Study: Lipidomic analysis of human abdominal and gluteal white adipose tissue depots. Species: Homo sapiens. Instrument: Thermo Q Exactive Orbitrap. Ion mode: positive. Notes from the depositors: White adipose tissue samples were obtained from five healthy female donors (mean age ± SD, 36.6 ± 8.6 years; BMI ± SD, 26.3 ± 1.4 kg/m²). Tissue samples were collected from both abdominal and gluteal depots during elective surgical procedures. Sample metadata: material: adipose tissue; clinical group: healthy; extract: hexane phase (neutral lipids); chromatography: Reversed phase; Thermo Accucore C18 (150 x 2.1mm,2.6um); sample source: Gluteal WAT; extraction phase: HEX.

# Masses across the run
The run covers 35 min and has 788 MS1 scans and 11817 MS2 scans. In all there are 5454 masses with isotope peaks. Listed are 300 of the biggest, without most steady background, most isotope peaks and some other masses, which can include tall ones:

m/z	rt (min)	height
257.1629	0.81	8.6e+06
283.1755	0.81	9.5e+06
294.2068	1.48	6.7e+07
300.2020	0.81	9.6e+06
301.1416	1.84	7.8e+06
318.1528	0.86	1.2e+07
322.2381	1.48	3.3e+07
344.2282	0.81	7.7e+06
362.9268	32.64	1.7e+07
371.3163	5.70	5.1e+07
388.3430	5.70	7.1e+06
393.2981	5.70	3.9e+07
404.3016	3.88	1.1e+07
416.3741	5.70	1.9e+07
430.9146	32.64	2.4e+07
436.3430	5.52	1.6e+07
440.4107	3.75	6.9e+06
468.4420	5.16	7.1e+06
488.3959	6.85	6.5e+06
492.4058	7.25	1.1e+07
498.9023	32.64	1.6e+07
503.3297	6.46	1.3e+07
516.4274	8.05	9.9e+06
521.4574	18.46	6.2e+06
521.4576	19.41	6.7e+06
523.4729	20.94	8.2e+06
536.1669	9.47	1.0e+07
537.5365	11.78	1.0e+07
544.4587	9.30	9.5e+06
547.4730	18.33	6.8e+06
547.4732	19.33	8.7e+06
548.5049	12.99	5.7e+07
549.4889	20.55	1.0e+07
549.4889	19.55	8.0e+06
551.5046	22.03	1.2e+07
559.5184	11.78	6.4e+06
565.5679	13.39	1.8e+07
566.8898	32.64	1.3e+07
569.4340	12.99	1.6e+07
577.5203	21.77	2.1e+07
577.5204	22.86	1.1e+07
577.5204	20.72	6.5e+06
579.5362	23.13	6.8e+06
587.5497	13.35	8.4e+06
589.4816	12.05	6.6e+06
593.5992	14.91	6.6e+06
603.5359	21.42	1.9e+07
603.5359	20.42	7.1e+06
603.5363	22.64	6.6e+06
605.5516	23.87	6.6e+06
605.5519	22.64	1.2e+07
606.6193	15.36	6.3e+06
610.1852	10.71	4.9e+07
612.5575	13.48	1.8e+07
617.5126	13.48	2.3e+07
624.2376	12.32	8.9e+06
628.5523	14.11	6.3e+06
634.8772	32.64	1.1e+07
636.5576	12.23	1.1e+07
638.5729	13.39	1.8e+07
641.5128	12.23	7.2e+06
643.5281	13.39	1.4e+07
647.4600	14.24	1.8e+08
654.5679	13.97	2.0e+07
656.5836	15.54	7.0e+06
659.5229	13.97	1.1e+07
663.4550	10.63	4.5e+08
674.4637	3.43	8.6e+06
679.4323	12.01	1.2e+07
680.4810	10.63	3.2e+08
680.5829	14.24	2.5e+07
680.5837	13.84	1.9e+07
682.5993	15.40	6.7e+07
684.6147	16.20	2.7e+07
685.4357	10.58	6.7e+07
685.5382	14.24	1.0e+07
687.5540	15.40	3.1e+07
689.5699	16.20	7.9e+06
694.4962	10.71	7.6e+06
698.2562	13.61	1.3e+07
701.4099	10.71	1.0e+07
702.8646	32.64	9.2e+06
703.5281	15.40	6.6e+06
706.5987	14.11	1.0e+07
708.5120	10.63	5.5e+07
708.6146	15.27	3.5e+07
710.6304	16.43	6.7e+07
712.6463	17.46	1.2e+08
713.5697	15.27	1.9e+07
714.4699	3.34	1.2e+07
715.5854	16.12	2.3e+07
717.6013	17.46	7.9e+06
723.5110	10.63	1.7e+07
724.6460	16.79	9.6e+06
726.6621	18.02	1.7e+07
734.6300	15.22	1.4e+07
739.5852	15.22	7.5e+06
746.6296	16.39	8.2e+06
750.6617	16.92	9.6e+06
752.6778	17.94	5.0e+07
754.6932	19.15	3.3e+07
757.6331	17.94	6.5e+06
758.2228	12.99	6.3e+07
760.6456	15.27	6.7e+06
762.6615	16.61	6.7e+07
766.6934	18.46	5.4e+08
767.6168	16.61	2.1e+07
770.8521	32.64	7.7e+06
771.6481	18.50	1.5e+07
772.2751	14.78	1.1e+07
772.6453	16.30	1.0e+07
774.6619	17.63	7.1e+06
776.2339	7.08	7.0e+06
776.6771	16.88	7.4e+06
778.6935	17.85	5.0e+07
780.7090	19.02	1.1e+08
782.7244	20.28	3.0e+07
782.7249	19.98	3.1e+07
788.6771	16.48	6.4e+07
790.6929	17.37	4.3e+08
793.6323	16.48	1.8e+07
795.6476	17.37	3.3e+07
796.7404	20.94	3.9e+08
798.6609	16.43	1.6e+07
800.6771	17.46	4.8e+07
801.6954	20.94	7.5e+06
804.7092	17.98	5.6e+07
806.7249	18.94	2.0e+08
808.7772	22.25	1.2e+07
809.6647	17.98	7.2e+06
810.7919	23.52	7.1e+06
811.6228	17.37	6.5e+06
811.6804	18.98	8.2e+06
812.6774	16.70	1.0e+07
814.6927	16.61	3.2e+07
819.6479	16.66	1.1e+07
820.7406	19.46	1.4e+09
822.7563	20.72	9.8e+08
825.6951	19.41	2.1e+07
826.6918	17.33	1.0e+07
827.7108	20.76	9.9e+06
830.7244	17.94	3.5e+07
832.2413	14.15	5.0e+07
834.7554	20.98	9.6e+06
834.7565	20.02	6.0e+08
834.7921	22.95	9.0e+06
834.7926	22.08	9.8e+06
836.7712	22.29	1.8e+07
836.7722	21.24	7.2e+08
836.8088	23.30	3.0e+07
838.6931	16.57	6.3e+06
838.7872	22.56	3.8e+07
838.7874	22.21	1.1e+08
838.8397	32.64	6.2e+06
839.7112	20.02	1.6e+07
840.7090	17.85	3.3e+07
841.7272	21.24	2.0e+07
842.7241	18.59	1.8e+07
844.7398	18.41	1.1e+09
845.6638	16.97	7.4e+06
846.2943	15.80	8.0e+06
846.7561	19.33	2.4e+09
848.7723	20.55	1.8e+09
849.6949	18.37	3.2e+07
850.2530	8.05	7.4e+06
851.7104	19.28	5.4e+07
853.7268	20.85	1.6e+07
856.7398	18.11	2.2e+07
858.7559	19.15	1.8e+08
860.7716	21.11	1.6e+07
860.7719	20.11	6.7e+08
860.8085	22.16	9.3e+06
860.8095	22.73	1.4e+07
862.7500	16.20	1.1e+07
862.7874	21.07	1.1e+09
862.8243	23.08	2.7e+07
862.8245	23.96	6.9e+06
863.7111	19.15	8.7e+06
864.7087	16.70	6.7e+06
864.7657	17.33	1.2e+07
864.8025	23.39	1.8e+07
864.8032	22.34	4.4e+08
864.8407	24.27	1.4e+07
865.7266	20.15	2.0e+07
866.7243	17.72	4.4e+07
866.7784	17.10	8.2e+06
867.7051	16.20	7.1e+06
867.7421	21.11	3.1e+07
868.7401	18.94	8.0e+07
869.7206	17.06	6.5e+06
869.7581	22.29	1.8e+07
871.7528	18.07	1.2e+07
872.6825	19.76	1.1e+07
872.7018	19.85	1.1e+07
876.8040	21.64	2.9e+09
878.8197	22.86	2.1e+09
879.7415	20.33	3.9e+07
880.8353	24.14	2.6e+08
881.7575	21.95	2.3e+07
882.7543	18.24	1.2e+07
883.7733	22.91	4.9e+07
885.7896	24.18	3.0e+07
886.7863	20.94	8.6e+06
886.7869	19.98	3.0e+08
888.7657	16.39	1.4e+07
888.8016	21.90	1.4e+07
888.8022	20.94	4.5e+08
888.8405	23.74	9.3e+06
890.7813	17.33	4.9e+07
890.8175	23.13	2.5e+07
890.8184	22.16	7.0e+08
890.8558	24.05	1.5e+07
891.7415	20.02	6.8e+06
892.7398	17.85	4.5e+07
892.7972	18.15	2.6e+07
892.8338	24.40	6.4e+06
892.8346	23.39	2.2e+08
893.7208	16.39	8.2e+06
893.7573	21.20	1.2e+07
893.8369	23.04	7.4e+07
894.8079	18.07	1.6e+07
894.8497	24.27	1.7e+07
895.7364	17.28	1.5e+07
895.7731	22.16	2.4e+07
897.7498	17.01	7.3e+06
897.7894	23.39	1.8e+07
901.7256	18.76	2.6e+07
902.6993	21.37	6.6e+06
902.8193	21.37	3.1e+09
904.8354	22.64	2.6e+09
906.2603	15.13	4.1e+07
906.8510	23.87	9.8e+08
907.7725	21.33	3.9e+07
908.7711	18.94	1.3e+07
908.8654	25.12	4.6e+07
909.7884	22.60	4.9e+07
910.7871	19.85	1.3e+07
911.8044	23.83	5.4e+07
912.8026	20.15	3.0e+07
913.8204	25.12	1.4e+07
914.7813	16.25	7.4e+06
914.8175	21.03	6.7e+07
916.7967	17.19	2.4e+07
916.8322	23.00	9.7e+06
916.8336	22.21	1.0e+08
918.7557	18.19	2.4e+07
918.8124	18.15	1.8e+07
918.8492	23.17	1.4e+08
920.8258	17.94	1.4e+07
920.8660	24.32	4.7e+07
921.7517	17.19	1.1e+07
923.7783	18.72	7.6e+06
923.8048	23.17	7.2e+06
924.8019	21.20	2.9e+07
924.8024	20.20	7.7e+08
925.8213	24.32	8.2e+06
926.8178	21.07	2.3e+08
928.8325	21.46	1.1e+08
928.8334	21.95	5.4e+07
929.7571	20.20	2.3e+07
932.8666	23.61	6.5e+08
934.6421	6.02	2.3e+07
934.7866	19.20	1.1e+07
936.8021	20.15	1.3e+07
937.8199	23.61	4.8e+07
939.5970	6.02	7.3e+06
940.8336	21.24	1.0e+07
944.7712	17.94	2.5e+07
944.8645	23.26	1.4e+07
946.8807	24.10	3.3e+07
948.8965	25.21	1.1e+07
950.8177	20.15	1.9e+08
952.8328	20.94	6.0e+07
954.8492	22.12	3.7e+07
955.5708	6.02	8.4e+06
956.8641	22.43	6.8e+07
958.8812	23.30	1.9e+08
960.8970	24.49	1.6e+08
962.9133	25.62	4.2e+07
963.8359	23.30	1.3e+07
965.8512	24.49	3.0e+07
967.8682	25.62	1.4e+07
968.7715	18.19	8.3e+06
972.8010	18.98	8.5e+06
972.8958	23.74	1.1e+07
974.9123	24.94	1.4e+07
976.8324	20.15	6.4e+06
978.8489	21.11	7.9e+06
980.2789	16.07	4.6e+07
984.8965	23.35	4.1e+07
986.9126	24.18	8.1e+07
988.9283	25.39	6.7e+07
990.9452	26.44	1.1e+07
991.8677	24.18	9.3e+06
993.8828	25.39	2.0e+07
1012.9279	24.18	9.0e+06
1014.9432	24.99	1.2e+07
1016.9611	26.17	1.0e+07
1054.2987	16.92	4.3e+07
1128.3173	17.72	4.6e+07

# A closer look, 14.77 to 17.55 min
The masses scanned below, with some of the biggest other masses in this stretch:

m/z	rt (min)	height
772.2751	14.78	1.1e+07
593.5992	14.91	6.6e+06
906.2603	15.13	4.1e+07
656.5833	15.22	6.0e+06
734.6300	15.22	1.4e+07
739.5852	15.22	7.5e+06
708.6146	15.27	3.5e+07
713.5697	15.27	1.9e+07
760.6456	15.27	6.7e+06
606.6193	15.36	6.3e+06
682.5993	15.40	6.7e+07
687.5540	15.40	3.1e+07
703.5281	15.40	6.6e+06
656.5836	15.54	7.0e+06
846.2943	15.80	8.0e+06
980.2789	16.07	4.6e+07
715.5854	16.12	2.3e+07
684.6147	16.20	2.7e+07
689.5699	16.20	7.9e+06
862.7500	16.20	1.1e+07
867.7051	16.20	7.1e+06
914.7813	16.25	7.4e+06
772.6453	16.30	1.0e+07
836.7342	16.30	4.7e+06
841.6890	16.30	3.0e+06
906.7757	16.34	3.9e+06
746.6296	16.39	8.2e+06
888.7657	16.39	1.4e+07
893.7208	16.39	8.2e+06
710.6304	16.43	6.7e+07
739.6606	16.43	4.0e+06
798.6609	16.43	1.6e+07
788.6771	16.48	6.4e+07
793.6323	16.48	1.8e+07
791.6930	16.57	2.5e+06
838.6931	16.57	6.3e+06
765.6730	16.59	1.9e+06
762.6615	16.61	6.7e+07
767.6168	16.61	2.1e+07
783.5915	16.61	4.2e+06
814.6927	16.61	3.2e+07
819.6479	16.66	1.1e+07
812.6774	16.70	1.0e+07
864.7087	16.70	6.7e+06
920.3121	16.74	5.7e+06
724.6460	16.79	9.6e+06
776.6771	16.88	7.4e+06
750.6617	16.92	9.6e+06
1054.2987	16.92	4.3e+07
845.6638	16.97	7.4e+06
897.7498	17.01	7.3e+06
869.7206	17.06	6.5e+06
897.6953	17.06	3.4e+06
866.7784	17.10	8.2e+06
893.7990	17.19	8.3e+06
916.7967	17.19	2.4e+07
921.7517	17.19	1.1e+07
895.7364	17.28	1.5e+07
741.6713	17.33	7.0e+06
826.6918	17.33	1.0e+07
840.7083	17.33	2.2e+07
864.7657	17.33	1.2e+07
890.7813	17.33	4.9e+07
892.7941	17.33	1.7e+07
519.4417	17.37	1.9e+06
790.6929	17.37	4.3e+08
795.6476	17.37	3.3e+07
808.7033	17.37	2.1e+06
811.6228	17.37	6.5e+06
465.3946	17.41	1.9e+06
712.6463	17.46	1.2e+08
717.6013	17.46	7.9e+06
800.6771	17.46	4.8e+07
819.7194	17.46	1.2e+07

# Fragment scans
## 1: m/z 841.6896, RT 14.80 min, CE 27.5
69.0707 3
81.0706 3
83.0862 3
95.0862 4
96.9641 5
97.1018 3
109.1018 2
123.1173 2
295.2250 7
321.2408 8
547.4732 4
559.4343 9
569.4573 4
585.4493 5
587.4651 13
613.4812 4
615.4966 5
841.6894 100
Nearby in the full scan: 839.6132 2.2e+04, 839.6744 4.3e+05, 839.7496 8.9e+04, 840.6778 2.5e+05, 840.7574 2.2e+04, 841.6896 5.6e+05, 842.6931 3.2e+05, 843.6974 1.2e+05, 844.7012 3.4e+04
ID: The ion is C51H94NaO7+.
Peak formulas, by exact mass: 841.6894 C51H94NaO7+ (precursor) | 615.4966 C37H68NaO5+ | 613.4812 C37H66NaO5+ | 569.4573 C35H62NaO4+ | 559.4343 C33H60NaO5+ | 321.2408 C18H34NaO3+ | 295.2250 C16H32NaO3+ | 109.1018 C8H13+ | 97.1018 C7H13+ | 95.0862 C7H11+ | 83.0862 C6H11+ | 81.0706 C6H9+ | 69.0707 C5H9+

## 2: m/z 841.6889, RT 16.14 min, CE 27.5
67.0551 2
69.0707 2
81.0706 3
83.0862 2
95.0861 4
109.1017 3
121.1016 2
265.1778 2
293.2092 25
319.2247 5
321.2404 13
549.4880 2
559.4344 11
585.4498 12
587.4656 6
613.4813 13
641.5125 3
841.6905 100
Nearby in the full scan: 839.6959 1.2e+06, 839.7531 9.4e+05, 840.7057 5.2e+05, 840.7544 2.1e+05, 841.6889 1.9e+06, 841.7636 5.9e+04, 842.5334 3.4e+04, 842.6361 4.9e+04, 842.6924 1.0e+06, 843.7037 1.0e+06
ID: Best ion formula, uncertain: C51H94NaO7+.
Peak formulas, by exact mass: 841.6905 C51H94NaO7+ (precursor) | 641.5125 C39H70NaO5+ | 613.4813 C37H66NaO5+ | 587.4656 C35H64NaO5+ | 585.4498 C35H62NaO5+ | 559.4344 C33H60NaO5+ | 549.4880 C33H66NaO4+ | 321.2404 C18H34NaO3+ | 319.2247 C18H32NaO3+ | 293.2092 C16H30NaO3+ | 265.1778 C14H26NaO3+ | 109.1017 C8H13+ | 95.0861 C7H11+ | 83.0862 C6H11+ | 81.0706 C6H9+ | 69.0707 C5H9+ | 67.0551 C5H7+

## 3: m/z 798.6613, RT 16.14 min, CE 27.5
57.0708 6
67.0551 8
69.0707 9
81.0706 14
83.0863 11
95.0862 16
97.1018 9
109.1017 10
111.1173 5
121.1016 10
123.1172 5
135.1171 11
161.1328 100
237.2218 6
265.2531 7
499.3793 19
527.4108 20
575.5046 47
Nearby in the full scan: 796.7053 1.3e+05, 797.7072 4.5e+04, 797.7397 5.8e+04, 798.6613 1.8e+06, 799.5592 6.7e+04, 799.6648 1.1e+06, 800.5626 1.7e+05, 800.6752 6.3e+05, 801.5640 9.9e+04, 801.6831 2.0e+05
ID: Best ion formula, uncertain: C50H88NO6+.
Peak formulas, by exact mass: 575.5046 C37H67O4+ | 527.4108 C34H55O4+ | 499.3793 C32H51O4+ | 265.2531 C18H33O+ | 237.2218 C16H29O+ | 161.1328 C12H17+ | 111.1173 C8H15+ | 109.1017 C8H13+ | 97.1018 C7H13+ | 95.0862 C7H11+ | 83.0863 C6H11+ | 81.0706 C6H9+ | 69.0707 C5H9+ | 67.0551 C5H7+ | 57.0708 C4H9+

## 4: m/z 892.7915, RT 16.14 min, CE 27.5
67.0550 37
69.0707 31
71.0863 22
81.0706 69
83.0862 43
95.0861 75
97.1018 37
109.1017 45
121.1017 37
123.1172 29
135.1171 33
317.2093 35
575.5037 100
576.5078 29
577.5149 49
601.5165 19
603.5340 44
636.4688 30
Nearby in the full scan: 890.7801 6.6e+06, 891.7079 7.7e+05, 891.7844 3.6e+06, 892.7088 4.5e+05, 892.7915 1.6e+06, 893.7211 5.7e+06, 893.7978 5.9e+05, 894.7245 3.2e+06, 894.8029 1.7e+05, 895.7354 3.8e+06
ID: Best ion formula, uncertain: C55H104NO7+. The selected precursor is its M+2 isotope peak.

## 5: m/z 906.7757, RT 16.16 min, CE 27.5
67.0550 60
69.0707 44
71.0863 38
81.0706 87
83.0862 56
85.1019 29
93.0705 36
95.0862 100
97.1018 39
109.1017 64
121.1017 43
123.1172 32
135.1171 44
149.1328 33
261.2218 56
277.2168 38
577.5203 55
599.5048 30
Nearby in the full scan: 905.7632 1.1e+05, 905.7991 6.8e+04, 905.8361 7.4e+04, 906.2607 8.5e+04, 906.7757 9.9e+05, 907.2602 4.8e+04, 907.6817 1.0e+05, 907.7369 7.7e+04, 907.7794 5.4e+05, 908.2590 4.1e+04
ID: Best ion formula, uncertain: C55H104NO8+.
Peak formulas, by exact mass: 577.5203 C37H69O4+ | 277.2168 C18H29O2+ | 261.2218 C18H29O+ | 109.1017 C8H13+ | 97.1018 C7H13+ | 95.0862 C7H11+ | 93.0705 C7H9+ | 85.1019 C6H13+ | 83.0862 C6H11+ | 81.0706 C6H9+ | 71.0863 C5H11+ | 69.0707 C5H9+ | 67.0550 C5H7+

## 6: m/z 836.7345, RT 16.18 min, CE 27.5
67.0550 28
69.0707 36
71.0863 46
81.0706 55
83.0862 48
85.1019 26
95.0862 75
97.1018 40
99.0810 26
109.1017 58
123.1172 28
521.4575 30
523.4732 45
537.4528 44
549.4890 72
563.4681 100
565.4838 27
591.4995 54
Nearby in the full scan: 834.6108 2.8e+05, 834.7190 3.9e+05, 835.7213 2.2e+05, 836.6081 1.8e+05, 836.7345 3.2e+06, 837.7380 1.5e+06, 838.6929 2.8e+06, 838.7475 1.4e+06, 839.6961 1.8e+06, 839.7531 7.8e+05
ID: Best ion formula, uncertain: C51H98NO7+.
Peak formulas, by exact mass: 591.4995 C37H67O5+ | 565.4838 C35H65O5+ | 563.4681 C35H63O5+ | 549.4890 C35H65O4+ | 537.4528 C33H61O5+ | 523.4732 C33H63O4+ | 521.4575 C33H61O4+ | 109.1017 C8H13+ | 99.0810 C6H11O+ | 97.1018 C7H13+ | 95.0862 C7H11+ | 85.1019 C6H13+ | 83.0862 C6H11+ | 81.0706 C6H9+ | 71.0863 C5H11+ | 69.0707 C5H9+ | 67.0550 C5H7+

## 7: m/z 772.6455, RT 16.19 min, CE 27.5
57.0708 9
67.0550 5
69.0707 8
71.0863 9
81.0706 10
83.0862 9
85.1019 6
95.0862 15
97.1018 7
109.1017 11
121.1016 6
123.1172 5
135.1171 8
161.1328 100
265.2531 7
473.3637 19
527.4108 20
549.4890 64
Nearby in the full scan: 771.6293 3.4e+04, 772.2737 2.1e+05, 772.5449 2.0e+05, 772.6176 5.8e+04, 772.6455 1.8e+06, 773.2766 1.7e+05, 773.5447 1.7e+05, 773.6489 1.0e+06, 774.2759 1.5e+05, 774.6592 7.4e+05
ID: Best ion formula, uncertain: C48H86NO6+.
Peak formulas, by exact mass: 549.4890 C35H65O4+ | 527.4108 C34H55O4+ | 473.3637 C30H49O4+ | 265.2531 C18H33O+ | 161.1328 C12H17+ | 109.1017 C8H13+ | 97.1018 C7H13+ | 95.0862 C7H11+ | 85.1019 C6H13+ | 83.0862 C6H11+ | 81.0706 C6H9+ | 71.0863 C5H11+ | 69.0707 C5H9+ | 67.0550 C5H7+ | 57.0708 C4H9+

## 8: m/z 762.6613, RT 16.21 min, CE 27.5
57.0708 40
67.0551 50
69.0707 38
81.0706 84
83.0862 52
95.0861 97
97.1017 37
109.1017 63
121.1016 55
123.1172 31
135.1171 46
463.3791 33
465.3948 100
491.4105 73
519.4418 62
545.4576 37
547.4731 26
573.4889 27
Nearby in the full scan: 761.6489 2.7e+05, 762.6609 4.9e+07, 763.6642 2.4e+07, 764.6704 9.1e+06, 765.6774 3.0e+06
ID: triacylglycerol; TG 44:3; C47H84O6; [M+NH4]+. Only the total of carbons and double bonds is known.
Peak formulas, by exact mass: 573.4889 C37H65O4+ (C10H23NO2 lost) | 547.4731 C35H63O4+ | 545.4576 C35H61O4+ | 519.4418 C33H59O4+ | 491.4105 C31H55O4+ | 465.3948 C29H53O4+ | 463.3791 C29H51O4+ | 109.1017 C8H13+ | 97.1017 C7H13+ | 95.0861 C7H11+ | 83.0862 C6H11+ | 81.0706 C6H9+ | 69.0707 C5H9+ | 67.0551 C5H7+ | 57.0708 C4H9+

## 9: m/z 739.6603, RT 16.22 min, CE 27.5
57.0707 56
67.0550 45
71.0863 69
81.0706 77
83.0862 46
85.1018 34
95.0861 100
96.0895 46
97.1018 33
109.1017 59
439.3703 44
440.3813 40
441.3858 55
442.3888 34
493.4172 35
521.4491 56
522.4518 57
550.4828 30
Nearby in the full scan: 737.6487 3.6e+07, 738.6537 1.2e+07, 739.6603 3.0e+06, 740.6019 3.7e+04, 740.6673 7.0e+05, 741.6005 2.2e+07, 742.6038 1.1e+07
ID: Best ion formula, uncertain: C44H87N2O6+. This ion alone may not settle the call.

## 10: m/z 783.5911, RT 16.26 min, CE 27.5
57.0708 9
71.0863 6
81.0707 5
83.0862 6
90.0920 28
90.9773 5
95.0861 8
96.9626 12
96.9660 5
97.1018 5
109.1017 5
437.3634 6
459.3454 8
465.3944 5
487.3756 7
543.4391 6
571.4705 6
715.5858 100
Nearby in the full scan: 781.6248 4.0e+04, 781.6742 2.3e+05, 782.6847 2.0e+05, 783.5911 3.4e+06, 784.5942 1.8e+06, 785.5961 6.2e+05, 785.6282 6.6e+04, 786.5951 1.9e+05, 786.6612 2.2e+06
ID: Comes out with scan 8, and together they fit one molecule, C47H84O6, as [M+NH4]+ there and [M+K]+ here. That would make the ion C47H84KO6+.

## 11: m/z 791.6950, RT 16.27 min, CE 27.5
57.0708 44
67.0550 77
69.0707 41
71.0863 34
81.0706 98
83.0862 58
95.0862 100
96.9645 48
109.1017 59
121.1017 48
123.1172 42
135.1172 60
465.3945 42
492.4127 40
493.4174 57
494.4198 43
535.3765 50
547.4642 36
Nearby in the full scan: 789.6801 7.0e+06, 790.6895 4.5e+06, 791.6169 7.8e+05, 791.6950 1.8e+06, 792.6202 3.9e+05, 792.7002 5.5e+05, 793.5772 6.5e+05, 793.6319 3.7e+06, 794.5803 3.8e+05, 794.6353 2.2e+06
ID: Best ion formula, uncertain: C49H92NO6+. The selected precursor is its M+1 isotope peak.

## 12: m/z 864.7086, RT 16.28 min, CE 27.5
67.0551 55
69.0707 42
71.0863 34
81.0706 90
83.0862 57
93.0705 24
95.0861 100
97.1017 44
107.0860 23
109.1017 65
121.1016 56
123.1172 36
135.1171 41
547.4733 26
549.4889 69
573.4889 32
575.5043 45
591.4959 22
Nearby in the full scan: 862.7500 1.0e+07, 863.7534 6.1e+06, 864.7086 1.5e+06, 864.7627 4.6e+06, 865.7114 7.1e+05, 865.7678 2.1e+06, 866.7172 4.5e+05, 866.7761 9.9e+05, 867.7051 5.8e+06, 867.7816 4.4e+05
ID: Best ion formula, uncertain: C55H94NO6+. The spectrum may be mixed.
Peak formulas, by exact mass: 575.5043 C37H67O4+ | 573.4889 C37H65O4+ | 549.4889 C35H65O4+ | 547.4733 C35H63O4+ | 109.1017 C8H13+ | 107.0860 C8H11+ | 97.1017 C7H13+ | 95.0861 C7H11+ | 93.0705 C7H9+ | 83.0862 C6H11+ | 81.0706 C6H9+ | 71.0863 C5H11+ | 69.0707 C5H9+ | 67.0551 C5H7+

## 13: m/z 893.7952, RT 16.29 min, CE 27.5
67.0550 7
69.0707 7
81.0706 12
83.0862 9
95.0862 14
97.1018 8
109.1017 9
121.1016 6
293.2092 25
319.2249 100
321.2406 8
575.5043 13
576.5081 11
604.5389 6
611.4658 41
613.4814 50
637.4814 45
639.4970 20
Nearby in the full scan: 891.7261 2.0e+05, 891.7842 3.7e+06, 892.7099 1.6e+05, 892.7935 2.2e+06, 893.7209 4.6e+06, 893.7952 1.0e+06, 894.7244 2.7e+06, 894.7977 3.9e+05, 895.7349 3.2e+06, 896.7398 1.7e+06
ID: Fragments with one fitting formula: 109.1017 C8H13+, 97.1018 C7H13+, 95.0862 C7H11+, 83.0862 C6H11+, 81.0706 C6H9+, 69.0707 C5H9+, 67.0550 C5H7+. The spectrum may be mixed.

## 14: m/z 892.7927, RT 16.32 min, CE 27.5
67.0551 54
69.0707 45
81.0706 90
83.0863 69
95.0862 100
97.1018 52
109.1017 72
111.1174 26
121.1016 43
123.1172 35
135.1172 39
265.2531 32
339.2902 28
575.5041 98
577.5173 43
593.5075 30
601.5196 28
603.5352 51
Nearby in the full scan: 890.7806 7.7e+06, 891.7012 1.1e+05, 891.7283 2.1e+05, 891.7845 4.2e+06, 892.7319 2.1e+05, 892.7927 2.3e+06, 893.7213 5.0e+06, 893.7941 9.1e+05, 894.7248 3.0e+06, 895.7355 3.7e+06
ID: Best ion formula, uncertain: C55H106NO7+.
Peak formulas, by exact mass: 575.5041 C37H67O4+ | 339.2902 C21H39O3+ | 265.2531 C18H33O+ | 111.1174 C8H15+ | 109.1017 C8H13+ | 97.1018 C7H13+ | 95.0862 C7H11+ | 83.0863 C6H11+ | 81.0706 C6H9+ | 69.0707 C5H9+ | 67.0551 C5H7+

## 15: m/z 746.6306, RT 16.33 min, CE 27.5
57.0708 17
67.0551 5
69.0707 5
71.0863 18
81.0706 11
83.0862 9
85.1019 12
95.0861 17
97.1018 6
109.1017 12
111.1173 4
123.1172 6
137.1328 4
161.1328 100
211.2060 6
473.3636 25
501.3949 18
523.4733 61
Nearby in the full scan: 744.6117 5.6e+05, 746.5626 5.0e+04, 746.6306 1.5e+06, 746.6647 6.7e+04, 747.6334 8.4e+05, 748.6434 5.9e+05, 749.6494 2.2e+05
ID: Likely formula C46H80O6 ([M+NH4]+, ion C46H84NO6+).
Structure candidates for C46H80O6 [M+NH4]+, most likely first: CCCCCCCCCCCCCCCC(=O)OCC(COC(=O)CCCCCCCCCCCCC)OC(=O)C(C)c1ccc(CC(C)C)cc1 (in silico) 15% | CCCCCCCCCCCCCCCC(=O)OCC(COC(=O)C(C)c1ccc(CC(C)C)cc1)OC(=O)CCCCCCCCCCCCC (in silico) 4% | not listed 81%
Peak formulas, by exact mass: 523.4733 C33H63O4+ | 501.3949 C32H53O4+ | 473.3636 C30H49O4+ | 211.2060 C14H27O+ | 161.1328 C12H17+ | 109.1017 C8H13+ | 97.1018 C7H13+ | 95.0861 C7H11+ | 85.1019 C6H13+ | 83.0862 C6H11+ | 81.0706 C6H9+ | 71.0863 C5H11+ | 69.0707 C5H9+ | 67.0551 C5H7+ | 57.0708 C4H9+

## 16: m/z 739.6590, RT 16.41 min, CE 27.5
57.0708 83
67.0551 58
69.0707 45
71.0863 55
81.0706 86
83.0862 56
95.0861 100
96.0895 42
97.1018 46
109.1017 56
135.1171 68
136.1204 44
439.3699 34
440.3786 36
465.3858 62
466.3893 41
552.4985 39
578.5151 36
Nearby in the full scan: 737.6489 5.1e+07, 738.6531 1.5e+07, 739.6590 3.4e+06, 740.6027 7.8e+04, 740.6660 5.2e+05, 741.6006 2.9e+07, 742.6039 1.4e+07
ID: The ion is C44H87N2O6+. This ion alone may not settle the call.
Peak formulas, by exact mass: 578.5151 C36H68NO4+ (C8H19NO2 lost) | 109.1017 C8H13+ | 97.1018 C7H13+ | 95.0861 C7H11+ | 83.0862 C6H11+ | 81.0706 C6H9+ | 71.0863 C5H11+ | 69.0707 C5H9+ | 67.0551 C5H7+ | 57.0708 C4H9+

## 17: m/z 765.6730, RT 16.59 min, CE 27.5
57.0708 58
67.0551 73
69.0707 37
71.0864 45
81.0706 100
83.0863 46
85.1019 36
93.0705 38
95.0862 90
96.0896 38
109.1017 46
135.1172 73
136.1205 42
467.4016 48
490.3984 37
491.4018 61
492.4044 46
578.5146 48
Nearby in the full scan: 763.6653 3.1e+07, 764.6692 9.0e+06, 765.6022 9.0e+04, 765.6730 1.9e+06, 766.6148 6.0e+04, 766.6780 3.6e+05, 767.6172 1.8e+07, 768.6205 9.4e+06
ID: The ion is C46H89N2O6+. This ion alone may not settle the call.
Peak formulas, by exact mass: 109.1017 C8H13+ | 95.0862 C7H11+ | 93.0705 C7H9+ | 85.1019 C6H13+ | 83.0863 C6H11+ | 81.0706 C6H9+ | 71.0864 C5H11+ | 69.0707 C5H9+ | 67.0551 C5H7+ | 57.0708 C4H9+

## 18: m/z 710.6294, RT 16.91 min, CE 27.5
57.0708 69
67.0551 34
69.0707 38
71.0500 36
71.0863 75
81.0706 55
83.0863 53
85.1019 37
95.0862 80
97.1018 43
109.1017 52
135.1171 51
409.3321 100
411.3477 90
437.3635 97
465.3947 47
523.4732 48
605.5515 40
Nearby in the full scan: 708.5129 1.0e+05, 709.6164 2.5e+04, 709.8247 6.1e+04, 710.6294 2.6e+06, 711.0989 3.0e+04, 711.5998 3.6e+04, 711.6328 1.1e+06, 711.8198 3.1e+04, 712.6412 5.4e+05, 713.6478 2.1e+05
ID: Lipid: TG 40:1 (C43H80O6, [M+NH4]+).
Peak formulas, by exact mass: 605.5515 C39H73O4+ (C4H11NO2 lost) | 523.4732 C33H63O4+ (C10H21NO2 lost) | 465.3947 C29H53O4+ | 437.3635 C27H49O4+ | 411.3477 C25H47O4+ | 409.3321 C25H45O4+ | 109.1017 C8H13+ | 97.1018 C7H13+ | 95.0862 C7H11+ | 85.1019 C6H13+ | 83.0863 C6H11+ | 81.0706 C6H9+ | 71.0863 C5H11+ | 71.0500 C4H7O+ | 69.0707 C5H9+ | 67.0551 C5H7+ | 57.0708 C4H9+

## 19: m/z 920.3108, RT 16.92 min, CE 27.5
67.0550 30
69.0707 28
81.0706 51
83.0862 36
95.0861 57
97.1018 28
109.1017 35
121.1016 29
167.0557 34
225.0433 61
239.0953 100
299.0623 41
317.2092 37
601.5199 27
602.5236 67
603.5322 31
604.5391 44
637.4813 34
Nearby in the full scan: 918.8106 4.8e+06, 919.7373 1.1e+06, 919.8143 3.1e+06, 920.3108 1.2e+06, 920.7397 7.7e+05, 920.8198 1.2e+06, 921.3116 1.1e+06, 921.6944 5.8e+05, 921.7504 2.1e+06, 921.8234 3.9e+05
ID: Reads as siloxane background ion. A better scan would help confirm this. The spectrum may be mixed.

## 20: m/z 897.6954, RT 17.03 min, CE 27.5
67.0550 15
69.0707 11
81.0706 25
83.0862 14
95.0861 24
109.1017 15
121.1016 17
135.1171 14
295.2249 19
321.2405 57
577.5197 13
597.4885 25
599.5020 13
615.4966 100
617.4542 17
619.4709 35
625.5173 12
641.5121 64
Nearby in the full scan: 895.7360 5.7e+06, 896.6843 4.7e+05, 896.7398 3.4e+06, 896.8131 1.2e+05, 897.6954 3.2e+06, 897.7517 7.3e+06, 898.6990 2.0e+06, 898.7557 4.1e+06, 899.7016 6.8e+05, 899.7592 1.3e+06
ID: Likely formula C57H94O6 ([M+Na]+, ion C57H94NaO6+).
Peak formulas, by exact mass: 625.5173 C39H70NaO4+ | 619.4709 C39H64NaO4+ | 615.4966 C37H68NaO5+ | 599.5020 C37H68NaO4+ | 321.2405 C18H34NaO3+ | 295.2249 C16H32NaO3+ | 109.1017 C8H13+ | 95.0861 C7H11+ | 83.0862 C6H11+ | 81.0706 C6H9+ | 69.0707 C5H9+ | 67.0550 C5H7+

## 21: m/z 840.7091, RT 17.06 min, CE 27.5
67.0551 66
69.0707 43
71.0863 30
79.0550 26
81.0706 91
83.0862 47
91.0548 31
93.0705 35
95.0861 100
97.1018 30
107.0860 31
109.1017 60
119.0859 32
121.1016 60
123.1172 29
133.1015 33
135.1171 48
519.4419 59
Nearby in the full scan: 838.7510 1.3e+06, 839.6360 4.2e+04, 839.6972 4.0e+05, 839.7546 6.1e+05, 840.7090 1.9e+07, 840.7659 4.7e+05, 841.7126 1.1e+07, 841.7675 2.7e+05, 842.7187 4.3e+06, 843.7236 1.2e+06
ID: Likely formula C53H90O6 ([M+NH4]+, ion C53H94NO6+). Class: Glycerolipids.
Peak formulas, by exact mass: 519.4419 C33H59O4+ | 133.1015 C10H13+ | 119.0859 C9H11+ | 109.1017 C8H13+ | 107.0860 C8H11+ | 97.1018 C7H13+ | 95.0861 C7H11+ | 93.0705 C7H9+ | 91.0548 C7H7+ | 83.0862 C6H11+ | 81.0706 C6H9+ | 79.0550 C6H7+ | 71.0863 C5H11+ | 69.0707 C5H9+ | 67.0551 C5H7+

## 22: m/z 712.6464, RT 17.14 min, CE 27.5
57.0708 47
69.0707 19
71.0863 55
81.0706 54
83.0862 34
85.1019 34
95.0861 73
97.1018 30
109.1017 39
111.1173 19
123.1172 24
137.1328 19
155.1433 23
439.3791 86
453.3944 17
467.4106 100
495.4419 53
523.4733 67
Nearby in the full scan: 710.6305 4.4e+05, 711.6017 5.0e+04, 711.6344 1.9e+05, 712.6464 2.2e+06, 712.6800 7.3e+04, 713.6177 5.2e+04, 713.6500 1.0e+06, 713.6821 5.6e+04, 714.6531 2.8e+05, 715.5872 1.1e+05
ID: Lipid: TG 40:0 (C43H82O6, [M+NH4]+). Only the total of carbons and double bonds is known.
Peak formulas, by exact mass: 523.4733 C33H63O4+ (C10H23NO2 lost) | 495.4419 C31H59O4+ | 467.4106 C29H55O4+ | 453.3944 C28H53O4+ | 439.3791 C27H51O4+ | 155.1433 C10H19O+ | 137.1328 C10H17+ | 111.1173 C8H15+ | 109.1017 C8H13+ | 97.1018 C7H13+ | 95.0861 C7H11+ | 85.1019 C6H13+ | 83.0862 C6H11+ | 81.0706 C6H9+ | 71.0863 C5H11+ | 69.0707 C5H9+ | 57.0708 C4H9+

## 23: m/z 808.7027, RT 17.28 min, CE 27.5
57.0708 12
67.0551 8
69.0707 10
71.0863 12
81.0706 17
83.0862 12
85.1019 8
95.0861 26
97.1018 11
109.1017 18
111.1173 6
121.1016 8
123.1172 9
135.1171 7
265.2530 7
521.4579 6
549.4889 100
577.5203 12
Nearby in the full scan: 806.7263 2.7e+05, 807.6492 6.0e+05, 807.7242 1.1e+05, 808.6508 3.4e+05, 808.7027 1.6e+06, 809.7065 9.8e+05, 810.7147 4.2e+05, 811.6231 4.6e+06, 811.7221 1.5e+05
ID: The ion is C49H94NO7+. This ion alone may not settle the call.
Peak formulas, by exact mass: 577.5203 C37H69O4+ | 549.4889 C35H65O4+ | 521.4579 C33H61O4+ | 265.2530 C18H33O+ | 111.1173 C8H15+ | 109.1017 C8H13+ | 97.1018 C7H13+ | 95.0861 C7H11+ | 85.1019 C6H13+ | 83.0862 C6H11+ | 81.0706 C6H9+ | 71.0863 C5H11+ | 69.0707 C5H9+ | 67.0551 C5H7+ | 57.0708 C4H9+

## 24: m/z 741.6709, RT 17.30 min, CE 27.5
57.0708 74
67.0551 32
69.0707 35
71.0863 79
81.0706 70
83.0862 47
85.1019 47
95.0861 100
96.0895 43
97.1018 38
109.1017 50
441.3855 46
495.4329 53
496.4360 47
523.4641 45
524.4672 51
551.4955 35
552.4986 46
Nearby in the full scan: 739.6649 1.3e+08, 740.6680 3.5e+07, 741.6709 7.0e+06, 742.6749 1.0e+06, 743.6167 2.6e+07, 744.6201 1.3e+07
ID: The ion is C44H89N2O6+. This ion alone may not settle the call.
Peak formulas, by exact mass: 109.1017 C8H13+ | 97.1018 C7H13+ | 95.0861 C7H11+ | 85.1019 C6H13+ | 83.0862 C6H11+ | 81.0706 C6H9+ | 71.0863 C5H11+ | 69.0707 C5H9+ | 67.0551 C5H7+ | 57.0708 C4H9+

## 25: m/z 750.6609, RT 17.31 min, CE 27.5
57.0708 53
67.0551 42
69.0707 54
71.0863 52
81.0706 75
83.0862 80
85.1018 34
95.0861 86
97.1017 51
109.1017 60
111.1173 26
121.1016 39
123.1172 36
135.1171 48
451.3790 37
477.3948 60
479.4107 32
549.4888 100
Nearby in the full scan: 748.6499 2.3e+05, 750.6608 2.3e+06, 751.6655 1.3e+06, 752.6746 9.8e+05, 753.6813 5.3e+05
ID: [M+NH4]+ of TG 43:2, C46H84O6 (rule-based lipid annotation).
Peak formulas, by exact mass: 549.4888 C35H65O4+ | 479.4107 C30H55O4+ | 477.3948 C30H53O4+ | 451.3790 C28H51O4+ | 111.1173 C8H15+ | 109.1017 C8H13+ | 97.1017 C7H13+ | 95.0861 C7H11+ | 85.1018 C6H13+ | 83.0862 C6H11+ | 81.0706 C6H9+ | 71.0863 C5H11+ | 69.0707 C5H9+ | 67.0551 C5H7+ | 57.0708 C4H9+

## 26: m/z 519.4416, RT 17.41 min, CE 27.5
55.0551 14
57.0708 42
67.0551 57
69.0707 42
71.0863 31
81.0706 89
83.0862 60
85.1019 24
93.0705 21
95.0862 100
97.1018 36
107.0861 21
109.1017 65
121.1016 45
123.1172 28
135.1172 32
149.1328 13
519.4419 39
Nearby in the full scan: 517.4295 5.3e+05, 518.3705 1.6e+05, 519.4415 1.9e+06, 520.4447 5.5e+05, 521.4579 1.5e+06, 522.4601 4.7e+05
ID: This mass peaks at the same time as that of scan 21, which has this ion among its fragments, so it may be a piece formed before the scan. From this scan alone: The ion is C33H59O4+. Class: Glycerolipids.
Peak formulas, by exact mass: 519.4419 C33H59O4+ (precursor) | 109.1017 C8H13+ | 107.0861 C8H11+ | 97.1018 C7H13+ | 95.0862 C7H11+ | 93.0705 C7H9+ | 85.1019 C6H13+ | 83.0862 C6H11+ | 81.0706 C6H9+ | 71.0863 C5H11+ | 69.0707 C5H9+ | 67.0551 C5H7+ | 57.0708 C4H9+ | 55.0551 C4H7+

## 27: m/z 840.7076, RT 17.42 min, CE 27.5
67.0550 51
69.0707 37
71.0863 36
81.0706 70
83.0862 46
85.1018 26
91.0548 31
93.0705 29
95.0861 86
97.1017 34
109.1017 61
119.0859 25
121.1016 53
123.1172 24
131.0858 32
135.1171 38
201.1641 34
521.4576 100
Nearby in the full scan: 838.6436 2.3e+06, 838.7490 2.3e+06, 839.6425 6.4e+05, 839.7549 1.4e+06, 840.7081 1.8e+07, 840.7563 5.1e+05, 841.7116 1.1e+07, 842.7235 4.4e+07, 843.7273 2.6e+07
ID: Likely formula C53H90O6 ([M+NH4]+, ion C53H94NO6+).
Peak formulas, by exact mass: 521.4576 C33H61O4+ | 201.1641 C15H21+ | 131.0858 C10H11+ | 119.0859 C9H11+ | 109.1017 C8H13+ | 97.1017 C7H13+ | 95.0861 C7H11+ | 93.0705 C7H9+ | 91.0548 C7H7+ | 85.1018 C6H13+ | 83.0862 C6H11+ | 81.0706 C6H9+ | 71.0863 C5H11+ | 69.0707 C5H9+ | 67.0550 C5H7+

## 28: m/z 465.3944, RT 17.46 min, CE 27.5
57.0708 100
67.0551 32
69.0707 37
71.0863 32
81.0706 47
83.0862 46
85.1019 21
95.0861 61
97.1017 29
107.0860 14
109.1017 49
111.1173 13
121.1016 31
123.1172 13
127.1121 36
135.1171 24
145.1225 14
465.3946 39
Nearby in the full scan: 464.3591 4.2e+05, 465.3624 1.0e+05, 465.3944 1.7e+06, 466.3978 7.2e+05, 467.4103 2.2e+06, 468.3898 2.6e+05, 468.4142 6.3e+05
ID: The ion is C29H53O4+. Class: Glycerolipids.
Peak formulas, by exact mass: 465.3946 C29H53O4+ (precursor) | 145.1225 C8H17O2+ | 127.1121 C8H15O+ | 111.1173 C8H15+ | 109.1017 C8H13+ | 107.0860 C8H11+ | 97.1017 C7H13+ | 95.0861 C7H11+ | 85.1019 C6H13+ | 83.0862 C6H11+ | 81.0706 C6H9+ | 71.0863 C5H11+ | 69.0707 C5H9+ | 67.0551 C5H7+ | 57.0708 C4H9+

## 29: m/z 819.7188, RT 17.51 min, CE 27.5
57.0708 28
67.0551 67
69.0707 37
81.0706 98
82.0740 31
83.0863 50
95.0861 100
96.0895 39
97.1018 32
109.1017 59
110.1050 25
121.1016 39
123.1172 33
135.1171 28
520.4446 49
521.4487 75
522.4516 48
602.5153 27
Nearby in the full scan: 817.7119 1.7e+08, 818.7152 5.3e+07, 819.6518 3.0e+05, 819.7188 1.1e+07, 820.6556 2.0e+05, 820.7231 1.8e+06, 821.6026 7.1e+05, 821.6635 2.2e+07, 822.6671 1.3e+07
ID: The ion is C50H95N2O6+. This ion alone may not settle the call.
Peak formulas, by exact mass: 602.5153 C38H68NO4+ | 109.1017 C8H13+ | 97.1018 C7H13+ | 95.0861 C7H11+ | 83.0863 C6H11+ | 81.0706 C6H9+ | 69.0707 C5H9+ | 67.0551 C5H7+ | 57.0708 C4H9+

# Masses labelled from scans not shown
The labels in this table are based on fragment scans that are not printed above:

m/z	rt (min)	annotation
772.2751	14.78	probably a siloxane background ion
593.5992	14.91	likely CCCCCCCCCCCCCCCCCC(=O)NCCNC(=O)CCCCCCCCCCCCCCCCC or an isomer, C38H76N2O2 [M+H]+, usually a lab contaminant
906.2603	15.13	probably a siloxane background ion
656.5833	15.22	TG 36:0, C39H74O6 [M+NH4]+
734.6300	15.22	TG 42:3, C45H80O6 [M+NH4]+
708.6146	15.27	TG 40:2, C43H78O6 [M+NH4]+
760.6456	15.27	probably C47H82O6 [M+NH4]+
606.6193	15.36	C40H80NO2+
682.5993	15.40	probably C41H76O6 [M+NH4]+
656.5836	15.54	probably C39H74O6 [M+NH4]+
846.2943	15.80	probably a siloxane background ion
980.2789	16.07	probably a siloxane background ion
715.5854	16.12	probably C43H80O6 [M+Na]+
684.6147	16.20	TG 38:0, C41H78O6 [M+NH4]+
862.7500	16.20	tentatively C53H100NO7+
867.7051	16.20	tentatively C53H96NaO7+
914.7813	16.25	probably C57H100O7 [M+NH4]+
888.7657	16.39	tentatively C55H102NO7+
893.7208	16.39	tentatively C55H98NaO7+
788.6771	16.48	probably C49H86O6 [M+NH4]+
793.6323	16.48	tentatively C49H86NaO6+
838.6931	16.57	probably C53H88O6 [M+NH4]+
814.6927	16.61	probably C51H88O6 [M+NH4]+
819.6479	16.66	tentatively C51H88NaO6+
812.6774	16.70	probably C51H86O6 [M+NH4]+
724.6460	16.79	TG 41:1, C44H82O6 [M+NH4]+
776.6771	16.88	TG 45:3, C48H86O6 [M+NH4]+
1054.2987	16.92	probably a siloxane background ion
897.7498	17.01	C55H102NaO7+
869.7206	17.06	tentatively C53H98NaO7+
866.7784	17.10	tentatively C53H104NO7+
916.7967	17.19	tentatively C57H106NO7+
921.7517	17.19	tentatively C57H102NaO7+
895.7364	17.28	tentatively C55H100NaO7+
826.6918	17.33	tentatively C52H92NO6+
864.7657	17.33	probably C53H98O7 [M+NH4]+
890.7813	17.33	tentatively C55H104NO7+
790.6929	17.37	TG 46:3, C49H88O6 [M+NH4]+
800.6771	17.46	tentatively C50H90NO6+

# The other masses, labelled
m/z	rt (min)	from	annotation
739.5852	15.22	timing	probably [M+Na]+ of the molecule that gives 734.6300 (TG 42:3)
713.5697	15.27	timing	probably [M+Na]+ of the molecule that gives 708.6146 (TG 40:2)
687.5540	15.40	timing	probably [M+Na]+ of the molecule that gives 682.5993 (C41H76O6)
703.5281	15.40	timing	probably [M+K]+ of the molecule that gives 682.5993 (C41H76O6)
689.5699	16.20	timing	probably [M+Na]+ of the molecule that gives 684.6147 (TG 38:0)
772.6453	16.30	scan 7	tentatively C48H86NO6+
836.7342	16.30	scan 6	tentatively C51H98NO7+
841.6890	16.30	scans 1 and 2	C51H94NaO7+
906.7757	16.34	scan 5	tentatively C55H104NO8+
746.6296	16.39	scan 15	probably C46H80O6 [M+NH4]+
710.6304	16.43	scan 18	TG 40:1, C43H80O6 [M+NH4]+
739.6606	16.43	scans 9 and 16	tentatively C44H87N2O6+
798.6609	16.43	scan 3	tentatively C50H88NO6+
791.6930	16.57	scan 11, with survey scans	probably an isotope peak of 788.6771
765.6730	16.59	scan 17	probably C46H89N2O6+
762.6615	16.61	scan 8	TG 44:3, C47H84O6 [M+NH4]+
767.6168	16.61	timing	probably [M+Na]+ of the molecule that gives 762.6615 (TG 44:3)
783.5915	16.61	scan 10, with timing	probably [M+K]+ of the molecule that gives 762.6615 (TG 44:3)
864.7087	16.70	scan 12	tentatively C55H94NO6+ (the spectrum may be mixed)
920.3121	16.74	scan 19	probably a siloxane background ion
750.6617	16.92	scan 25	TG 43:2, C46H84O6 [M+NH4]+
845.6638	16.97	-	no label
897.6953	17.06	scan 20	probably C57H94O6 [M+Na]+
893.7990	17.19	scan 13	no label
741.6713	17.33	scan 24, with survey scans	probably an isotope peak of 738.6619, and not the ion that its scan alone suggests
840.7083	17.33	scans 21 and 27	probably C53H90O6 [M+NH4]+
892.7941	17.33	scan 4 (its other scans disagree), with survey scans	probably an isotope peak of 890.7813
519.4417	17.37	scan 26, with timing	C33H59O4+, probably an in-source fragment of the molecule that gives 840.7083 (C53H90O6)
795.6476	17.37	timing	probably [M+Na]+ of the molecule that gives 790.6929 (TG 46:3)
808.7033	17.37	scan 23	probably C49H94NO7+
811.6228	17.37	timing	probably [M+K]+ of the molecule that gives 790.6929 (TG 46:3)
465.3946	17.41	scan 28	C29H53O4+
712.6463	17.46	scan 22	TG 40:0, C43H82O6 [M+NH4]+
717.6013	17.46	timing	probably [M+Na]+ of the molecule that gives 712.6463 (TG 40:0)
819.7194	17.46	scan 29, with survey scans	probably an isotope peak of 816.7085, and not the ion that its scan alone suggests

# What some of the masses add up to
- At 15.22 min, 2 masses probably come from one molecule, TG 42:3 (C45H80O6): 734.6300 [M+NH4]+ and 739.5852 [M+Na]+.
- At 15.27 min, 2 masses probably come from one molecule, TG 40:2 (C43H78O6): 708.6146 [M+NH4]+ and 713.5697 [M+Na]+.
- At 15.40 min, 3 masses probably come from one molecule, C41H76O6: 682.5993 [M+NH4]+, 687.5540 [M+Na]+ and 703.5281 [M+K]+.
- At 16.20 min, 2 masses probably come from one molecule, TG 38:0 (C41H78O6): 684.6147 [M+NH4]+ and 689.5699 [M+Na]+.
- At 16.61 min, 3 masses probably come from one molecule, TG 44:3 (C47H84O6): 762.6615 [M+NH4]+, 767.6168 [M+Na]+ and 783.5915 [M+K]+.
- At 17.33 min, 2 masses probably come from one molecule, C53H90O6: 840.7083 [M+NH4]+ and 519.4417 fragment.
- At 17.37 min, 3 masses probably come from one molecule, TG 46:3 (C49H88O6): 790.6929 [M+NH4]+, 795.6476 [M+Na]+ and 811.6228 [M+K]+.
- At 17.46 min, 2 masses probably come from one molecule, TG 40:0 (C43H82O6): 712.6463 [M+NH4]+ and 717.6013 [M+Na]+.